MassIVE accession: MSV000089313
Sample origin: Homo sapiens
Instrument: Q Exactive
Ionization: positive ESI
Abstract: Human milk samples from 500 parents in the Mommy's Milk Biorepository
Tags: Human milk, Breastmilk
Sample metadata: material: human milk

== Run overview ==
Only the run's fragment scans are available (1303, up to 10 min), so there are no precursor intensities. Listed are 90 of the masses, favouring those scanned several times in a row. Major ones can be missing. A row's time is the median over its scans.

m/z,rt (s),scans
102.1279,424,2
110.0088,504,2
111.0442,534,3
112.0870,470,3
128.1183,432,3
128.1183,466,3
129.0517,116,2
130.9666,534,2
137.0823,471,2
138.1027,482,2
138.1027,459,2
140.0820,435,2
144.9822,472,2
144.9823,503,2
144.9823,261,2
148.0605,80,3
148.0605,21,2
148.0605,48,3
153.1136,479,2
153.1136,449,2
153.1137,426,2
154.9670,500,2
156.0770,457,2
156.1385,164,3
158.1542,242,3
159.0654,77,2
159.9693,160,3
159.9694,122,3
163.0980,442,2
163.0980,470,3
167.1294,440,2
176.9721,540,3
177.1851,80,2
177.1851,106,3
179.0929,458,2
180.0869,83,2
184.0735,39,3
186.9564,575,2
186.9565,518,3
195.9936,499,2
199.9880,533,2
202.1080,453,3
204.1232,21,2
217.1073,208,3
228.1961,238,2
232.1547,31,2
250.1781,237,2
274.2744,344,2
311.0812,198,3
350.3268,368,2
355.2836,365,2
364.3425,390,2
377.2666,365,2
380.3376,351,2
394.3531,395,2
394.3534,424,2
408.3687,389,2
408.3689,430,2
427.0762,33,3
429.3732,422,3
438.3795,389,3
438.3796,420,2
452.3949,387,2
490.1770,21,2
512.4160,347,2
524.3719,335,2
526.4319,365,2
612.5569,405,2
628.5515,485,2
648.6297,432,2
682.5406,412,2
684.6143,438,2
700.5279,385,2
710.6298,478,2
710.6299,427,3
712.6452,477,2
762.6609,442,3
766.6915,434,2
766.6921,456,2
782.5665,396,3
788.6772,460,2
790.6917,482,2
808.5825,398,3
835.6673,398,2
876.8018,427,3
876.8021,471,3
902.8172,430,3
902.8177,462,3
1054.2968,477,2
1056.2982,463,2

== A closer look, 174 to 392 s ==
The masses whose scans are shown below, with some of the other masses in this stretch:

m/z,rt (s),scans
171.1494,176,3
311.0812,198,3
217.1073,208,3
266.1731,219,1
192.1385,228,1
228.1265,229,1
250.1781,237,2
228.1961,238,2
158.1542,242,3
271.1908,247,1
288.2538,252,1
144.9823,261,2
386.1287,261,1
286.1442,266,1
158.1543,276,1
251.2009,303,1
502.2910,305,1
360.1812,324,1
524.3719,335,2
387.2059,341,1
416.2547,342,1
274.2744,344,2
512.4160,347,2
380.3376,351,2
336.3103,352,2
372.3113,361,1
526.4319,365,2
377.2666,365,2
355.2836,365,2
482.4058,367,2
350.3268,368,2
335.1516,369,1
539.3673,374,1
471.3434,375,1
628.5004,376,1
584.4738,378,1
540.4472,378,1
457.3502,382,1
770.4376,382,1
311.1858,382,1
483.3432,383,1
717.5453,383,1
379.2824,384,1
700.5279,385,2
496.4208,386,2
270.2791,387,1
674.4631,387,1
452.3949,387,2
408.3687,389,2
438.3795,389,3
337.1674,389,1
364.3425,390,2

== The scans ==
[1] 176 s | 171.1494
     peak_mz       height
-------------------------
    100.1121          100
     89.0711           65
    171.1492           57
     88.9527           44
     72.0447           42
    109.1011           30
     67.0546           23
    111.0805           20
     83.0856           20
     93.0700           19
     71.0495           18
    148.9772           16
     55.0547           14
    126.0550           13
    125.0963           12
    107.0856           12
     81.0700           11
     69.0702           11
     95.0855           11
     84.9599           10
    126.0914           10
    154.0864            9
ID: Losses from the precursor: C2H7N to 126.0914. Likely formula C9H18N2O ([M+H]+, ion C9H19N2O+).

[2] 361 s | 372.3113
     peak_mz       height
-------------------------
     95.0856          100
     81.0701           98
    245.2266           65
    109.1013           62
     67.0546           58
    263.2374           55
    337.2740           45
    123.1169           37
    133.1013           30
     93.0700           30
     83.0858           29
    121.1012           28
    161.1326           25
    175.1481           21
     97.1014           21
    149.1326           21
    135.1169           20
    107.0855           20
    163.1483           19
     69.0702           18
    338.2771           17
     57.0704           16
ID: Peaks explained: 337.2740 C21H37O3+, 263.2374 C18H31O+, 245.2266 C18H29+, 109.1013 C8H13+, 95.0856 C7H11+, 81.0701 C6H9+. Lipid MG 18:2 (C21H38O4, [M+NH4]+), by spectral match.

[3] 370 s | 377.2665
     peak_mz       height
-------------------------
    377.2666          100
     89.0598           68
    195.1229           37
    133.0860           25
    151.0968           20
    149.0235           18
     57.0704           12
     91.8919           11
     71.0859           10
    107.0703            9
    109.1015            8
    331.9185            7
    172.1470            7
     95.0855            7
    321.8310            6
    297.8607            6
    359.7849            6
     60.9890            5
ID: Elutes with scan 2, and the two masses fit one molecule, C21H38O4, as [M+NH4]+ there and [M+Na]+ here. So this ion is probably C21H38NaO4+.

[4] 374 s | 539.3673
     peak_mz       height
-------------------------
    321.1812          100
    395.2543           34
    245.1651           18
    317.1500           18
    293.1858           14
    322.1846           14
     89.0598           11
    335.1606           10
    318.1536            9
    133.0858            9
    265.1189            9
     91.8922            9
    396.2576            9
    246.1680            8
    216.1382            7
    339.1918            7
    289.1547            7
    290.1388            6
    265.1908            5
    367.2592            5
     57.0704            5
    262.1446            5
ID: By mass alone: 133.0858 C6H13O3+, 89.0598 C4H9O2+. No confident formula. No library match.

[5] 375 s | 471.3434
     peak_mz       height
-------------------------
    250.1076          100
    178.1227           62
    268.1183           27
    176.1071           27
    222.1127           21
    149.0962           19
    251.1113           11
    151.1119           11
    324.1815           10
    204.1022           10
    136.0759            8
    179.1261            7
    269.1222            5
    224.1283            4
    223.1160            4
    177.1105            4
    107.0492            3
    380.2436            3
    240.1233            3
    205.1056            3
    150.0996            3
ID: By mass alone: 151.1119 C10H15O+, 149.0962 C10H13O+, 136.0759 C8H10NO+. Candidate ion formulas, none certain: C25H47N2O6+ 0.30. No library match.

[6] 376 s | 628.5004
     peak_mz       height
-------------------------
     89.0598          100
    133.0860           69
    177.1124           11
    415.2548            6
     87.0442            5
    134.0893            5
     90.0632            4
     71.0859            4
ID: [M+NH4]+ of C32H66O10; a weak lead is CCCCCCCCCCCCCCOCCOCCOCCOCCOCCOCCOCCOCCOCCO or something close to it.

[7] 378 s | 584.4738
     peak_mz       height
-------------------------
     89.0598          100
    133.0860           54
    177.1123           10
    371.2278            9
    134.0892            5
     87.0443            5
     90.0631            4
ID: Fragments: 133.0860 C6H13O3+, 89.0598 C4H9O2+. [M+NH4]+ of C30H62O9; a weak lead is CCCCCCCCCCCCCCOCCOCCOCCOCCOCCOCCOCCOCCO or something close to it.

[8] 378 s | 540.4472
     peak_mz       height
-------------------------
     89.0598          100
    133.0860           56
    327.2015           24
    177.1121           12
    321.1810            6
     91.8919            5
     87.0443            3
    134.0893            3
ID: [M+NH4]+ of C28H58O8; a weak lead is CCCCCCCCCCCCCCOCCOCCOCCOCCOCCOCCOCCO or something close to it.

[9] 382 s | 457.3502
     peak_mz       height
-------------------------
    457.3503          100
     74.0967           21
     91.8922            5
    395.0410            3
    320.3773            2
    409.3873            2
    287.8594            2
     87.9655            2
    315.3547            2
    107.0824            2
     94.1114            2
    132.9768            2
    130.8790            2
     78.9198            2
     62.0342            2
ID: Ion formula C24H50NaO6+; adduct and structure open. Another ion of the same compound would help confirm this.

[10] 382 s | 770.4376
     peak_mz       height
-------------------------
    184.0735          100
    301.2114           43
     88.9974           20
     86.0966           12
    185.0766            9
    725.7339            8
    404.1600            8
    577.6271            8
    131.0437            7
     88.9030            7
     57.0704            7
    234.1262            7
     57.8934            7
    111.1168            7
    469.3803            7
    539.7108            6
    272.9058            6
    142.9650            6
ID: By mass alone: 111.1168 C8H15+, 86.0966 C5H12N+, 57.0704 C4H9+. No confident formula. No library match.

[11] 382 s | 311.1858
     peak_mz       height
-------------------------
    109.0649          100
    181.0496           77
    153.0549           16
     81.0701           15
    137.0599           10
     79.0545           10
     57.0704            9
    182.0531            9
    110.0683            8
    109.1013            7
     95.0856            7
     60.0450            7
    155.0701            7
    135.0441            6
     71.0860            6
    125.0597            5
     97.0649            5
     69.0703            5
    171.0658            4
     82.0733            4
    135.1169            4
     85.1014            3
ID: Likely formula C17H26O5 ([M+H]+, ion C17H27O5+).
Candidates for C17H26O5 [M+H]+, with the chance of each:
0.11 CC(C)COC(=O)C1=C(C(=O)OCC(C)C)C2(C)CCC1O2
0.05 dibutyl 3-oxatricyclo[3.2.1.02,4]octane-6,7-dicarboxylate, CCCCOC(=O)C1C2CC(C3OC23)C1C(=O)OCCCC
0.84 none of these

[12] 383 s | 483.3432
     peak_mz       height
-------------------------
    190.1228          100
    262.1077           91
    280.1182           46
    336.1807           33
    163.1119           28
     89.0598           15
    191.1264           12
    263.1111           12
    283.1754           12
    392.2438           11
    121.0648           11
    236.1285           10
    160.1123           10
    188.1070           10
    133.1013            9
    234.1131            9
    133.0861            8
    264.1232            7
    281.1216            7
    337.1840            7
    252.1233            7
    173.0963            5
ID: By mass alone: 163.1119 C11H15O+, 160.1123 C11H14N+, 133.1013 C10H13+, 121.0648 C8H9O+, 89.0598 C4H9O2+. Often a marker: 89.0598 (polyethylene glycol unit); isomers are possible. Candidate ion formulas, none certain: C26H47N2O6+ 0.23. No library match.

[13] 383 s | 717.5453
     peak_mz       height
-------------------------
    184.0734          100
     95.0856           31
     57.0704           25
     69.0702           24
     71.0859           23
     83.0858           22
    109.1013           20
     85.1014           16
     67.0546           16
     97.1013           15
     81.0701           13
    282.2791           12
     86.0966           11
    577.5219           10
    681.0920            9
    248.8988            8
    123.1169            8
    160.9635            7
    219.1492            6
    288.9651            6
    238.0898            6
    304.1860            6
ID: By mass alone: 109.1013 C8H13+, 95.0856 C7H11+, 83.0858 C6H11+, 71.0859 C5H11+, 69.0702 C5H9+. Candidate ion formulas, none certain: C39H77N2O7S+ 0.22. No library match.

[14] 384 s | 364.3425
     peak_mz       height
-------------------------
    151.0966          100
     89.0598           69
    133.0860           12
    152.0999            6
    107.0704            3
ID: [M+NH4]+ of C20H42O4; a weak lead is 2-[2-(2-tetradecoxyethoxy)ethoxy]ethanol, CCCCCCCCCCCCCCOCCOCCOCCO or something close to it.

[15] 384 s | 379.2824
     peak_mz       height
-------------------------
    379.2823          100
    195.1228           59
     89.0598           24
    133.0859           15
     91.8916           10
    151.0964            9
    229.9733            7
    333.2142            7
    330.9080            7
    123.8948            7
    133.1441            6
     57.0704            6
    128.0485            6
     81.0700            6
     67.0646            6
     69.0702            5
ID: Ion formula C21H40NaO4+; adduct and structure open. A better scan would help confirm this.

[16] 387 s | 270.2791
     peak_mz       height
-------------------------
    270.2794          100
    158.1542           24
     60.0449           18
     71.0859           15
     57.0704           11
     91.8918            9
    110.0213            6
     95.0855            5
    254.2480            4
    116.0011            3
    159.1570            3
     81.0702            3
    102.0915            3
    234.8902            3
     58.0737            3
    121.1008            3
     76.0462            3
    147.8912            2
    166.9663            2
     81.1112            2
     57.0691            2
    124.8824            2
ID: Assigned product ions: 158.1542 C9H20NO+, 71.0859 C5H11+, 60.0449 C2H6NO+, 57.0704 C4H9+. Ion formula probably C17H36NO+.

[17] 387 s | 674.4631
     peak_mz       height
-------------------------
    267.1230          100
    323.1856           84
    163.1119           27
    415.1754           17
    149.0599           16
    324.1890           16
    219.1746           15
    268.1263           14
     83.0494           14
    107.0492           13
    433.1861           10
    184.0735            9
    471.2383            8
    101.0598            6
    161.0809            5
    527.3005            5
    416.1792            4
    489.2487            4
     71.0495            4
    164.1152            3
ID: [M+NH4]+ of C39H60O8, probably CC(C)(C)c1cc(CCC(=O)OCC(CO)(CO)COC(=O)CCc2cc(C(C)(C)C)c(O)c(C(C)(C)C)c2)cc(C(C)(C)C)c1O.
Candidates for C39H60O8 [M+NH4]+, with the chance of each:
0.75 CC(C)(C)c1cc(CCC(=O)OCC(CO)(CO)COC(=O)CCc2cc(C(C)(C)C)c(O)c(C(C)(C)C)c2)cc(C(C)(C)C)c1O
0.25 none of these

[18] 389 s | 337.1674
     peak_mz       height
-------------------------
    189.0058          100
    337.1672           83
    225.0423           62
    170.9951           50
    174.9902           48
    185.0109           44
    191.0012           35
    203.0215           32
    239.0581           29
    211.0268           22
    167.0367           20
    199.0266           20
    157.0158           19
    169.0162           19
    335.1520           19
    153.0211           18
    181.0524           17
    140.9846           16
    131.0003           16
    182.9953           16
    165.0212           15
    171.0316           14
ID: Reads as metal adduct ion.

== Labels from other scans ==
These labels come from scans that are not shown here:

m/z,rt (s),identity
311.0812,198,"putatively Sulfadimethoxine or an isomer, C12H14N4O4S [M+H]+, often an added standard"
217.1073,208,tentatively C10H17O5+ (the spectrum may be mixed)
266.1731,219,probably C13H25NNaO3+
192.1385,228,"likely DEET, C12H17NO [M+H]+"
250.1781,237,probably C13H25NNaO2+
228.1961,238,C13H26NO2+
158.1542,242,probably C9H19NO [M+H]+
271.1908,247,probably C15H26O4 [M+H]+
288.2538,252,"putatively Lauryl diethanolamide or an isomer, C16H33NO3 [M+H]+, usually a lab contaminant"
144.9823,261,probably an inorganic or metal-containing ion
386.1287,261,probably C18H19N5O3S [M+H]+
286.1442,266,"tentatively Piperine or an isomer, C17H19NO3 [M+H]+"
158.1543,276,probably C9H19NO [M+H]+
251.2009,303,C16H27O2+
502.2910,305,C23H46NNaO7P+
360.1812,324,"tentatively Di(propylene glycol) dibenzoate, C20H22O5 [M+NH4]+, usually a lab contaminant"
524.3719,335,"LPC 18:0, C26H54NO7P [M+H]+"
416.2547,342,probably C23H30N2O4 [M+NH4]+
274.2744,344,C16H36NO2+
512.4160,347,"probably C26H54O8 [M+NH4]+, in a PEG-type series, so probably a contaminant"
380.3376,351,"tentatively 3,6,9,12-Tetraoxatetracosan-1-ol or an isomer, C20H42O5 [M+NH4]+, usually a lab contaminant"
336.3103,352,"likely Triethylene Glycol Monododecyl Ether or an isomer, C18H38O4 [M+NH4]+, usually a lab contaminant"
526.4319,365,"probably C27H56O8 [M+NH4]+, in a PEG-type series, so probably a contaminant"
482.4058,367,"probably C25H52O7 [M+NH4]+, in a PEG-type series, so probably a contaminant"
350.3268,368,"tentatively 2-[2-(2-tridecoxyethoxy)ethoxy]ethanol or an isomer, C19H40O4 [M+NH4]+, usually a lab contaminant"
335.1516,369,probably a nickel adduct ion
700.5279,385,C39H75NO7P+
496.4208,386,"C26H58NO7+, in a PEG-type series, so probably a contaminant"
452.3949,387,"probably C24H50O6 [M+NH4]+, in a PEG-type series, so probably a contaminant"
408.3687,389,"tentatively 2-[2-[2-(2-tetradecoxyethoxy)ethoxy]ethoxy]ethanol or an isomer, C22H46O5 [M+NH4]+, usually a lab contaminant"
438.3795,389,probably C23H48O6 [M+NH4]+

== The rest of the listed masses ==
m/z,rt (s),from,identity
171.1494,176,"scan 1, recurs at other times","probably C9H18N2O [M+H]+ (perhaps background, or a peak's tail)"
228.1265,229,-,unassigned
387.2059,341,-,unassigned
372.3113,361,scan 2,"putatively MG 18:2, C21H38O4 [M+NH4]+"
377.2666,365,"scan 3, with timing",probably [M+Na]+ of the molecule that gives 372.3113 (putatively MG 18:2)
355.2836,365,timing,probably [M+H]+ of the molecule that gives 372.3113 (putatively MG 18:2)
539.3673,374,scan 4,unassigned
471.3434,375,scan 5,unassigned
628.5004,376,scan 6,"tentatively CCCCCCCCCCCCCCOCCOCCOCCOCCOCCOCCOCCOCCOCCO or an isomer, C32H66O10 [M+NH4]+, usually a lab contaminant"
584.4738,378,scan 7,"tentatively CCCCCCCCCCCCCCOCCOCCOCCOCCOCCOCCOCCOCCO or an isomer, C30H62O9 [M+NH4]+, usually a lab contaminant"
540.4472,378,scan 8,"tentatively CCCCCCCCCCCCCCOCCOCCOCCOCCOCCOCCOCCO or an isomer, C28H58O8 [M+NH4]+, usually a lab contaminant"
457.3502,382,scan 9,probably C24H50NaO6+
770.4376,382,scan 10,unassigned
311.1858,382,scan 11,probably C17H26O5 [M+H]+
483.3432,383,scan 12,unassigned
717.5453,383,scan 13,unassigned
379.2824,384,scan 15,probably C21H40NaO4+
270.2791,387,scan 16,tentatively C17H36NO+
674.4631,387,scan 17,"likely CC(C)(C)c1cc(CCC(=O)OCC(CO)(CO)COC(=O)CCc2cc(C(C)(C)C)c(O)c(C(C)(C)C)c2)cc(C(C)(C)C)c1O, C39H60O8 [M+NH4]+, usually a lab contaminant"
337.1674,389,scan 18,probably a metal adduct ion
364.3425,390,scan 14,"tentatively 2-[2-(2-tetradecoxyethoxy)ethoxy]ethanol or an isomer, C20H42O4 [M+NH4]+, usually a lab contaminant"

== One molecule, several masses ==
- At 361 s, 3 masses probably come from one molecule, putatively MG 18:2 (C21H38O4): 372.3113 [M+NH4]+, 355.2836 [M+H]+ and 377.2666 [M+Na]+.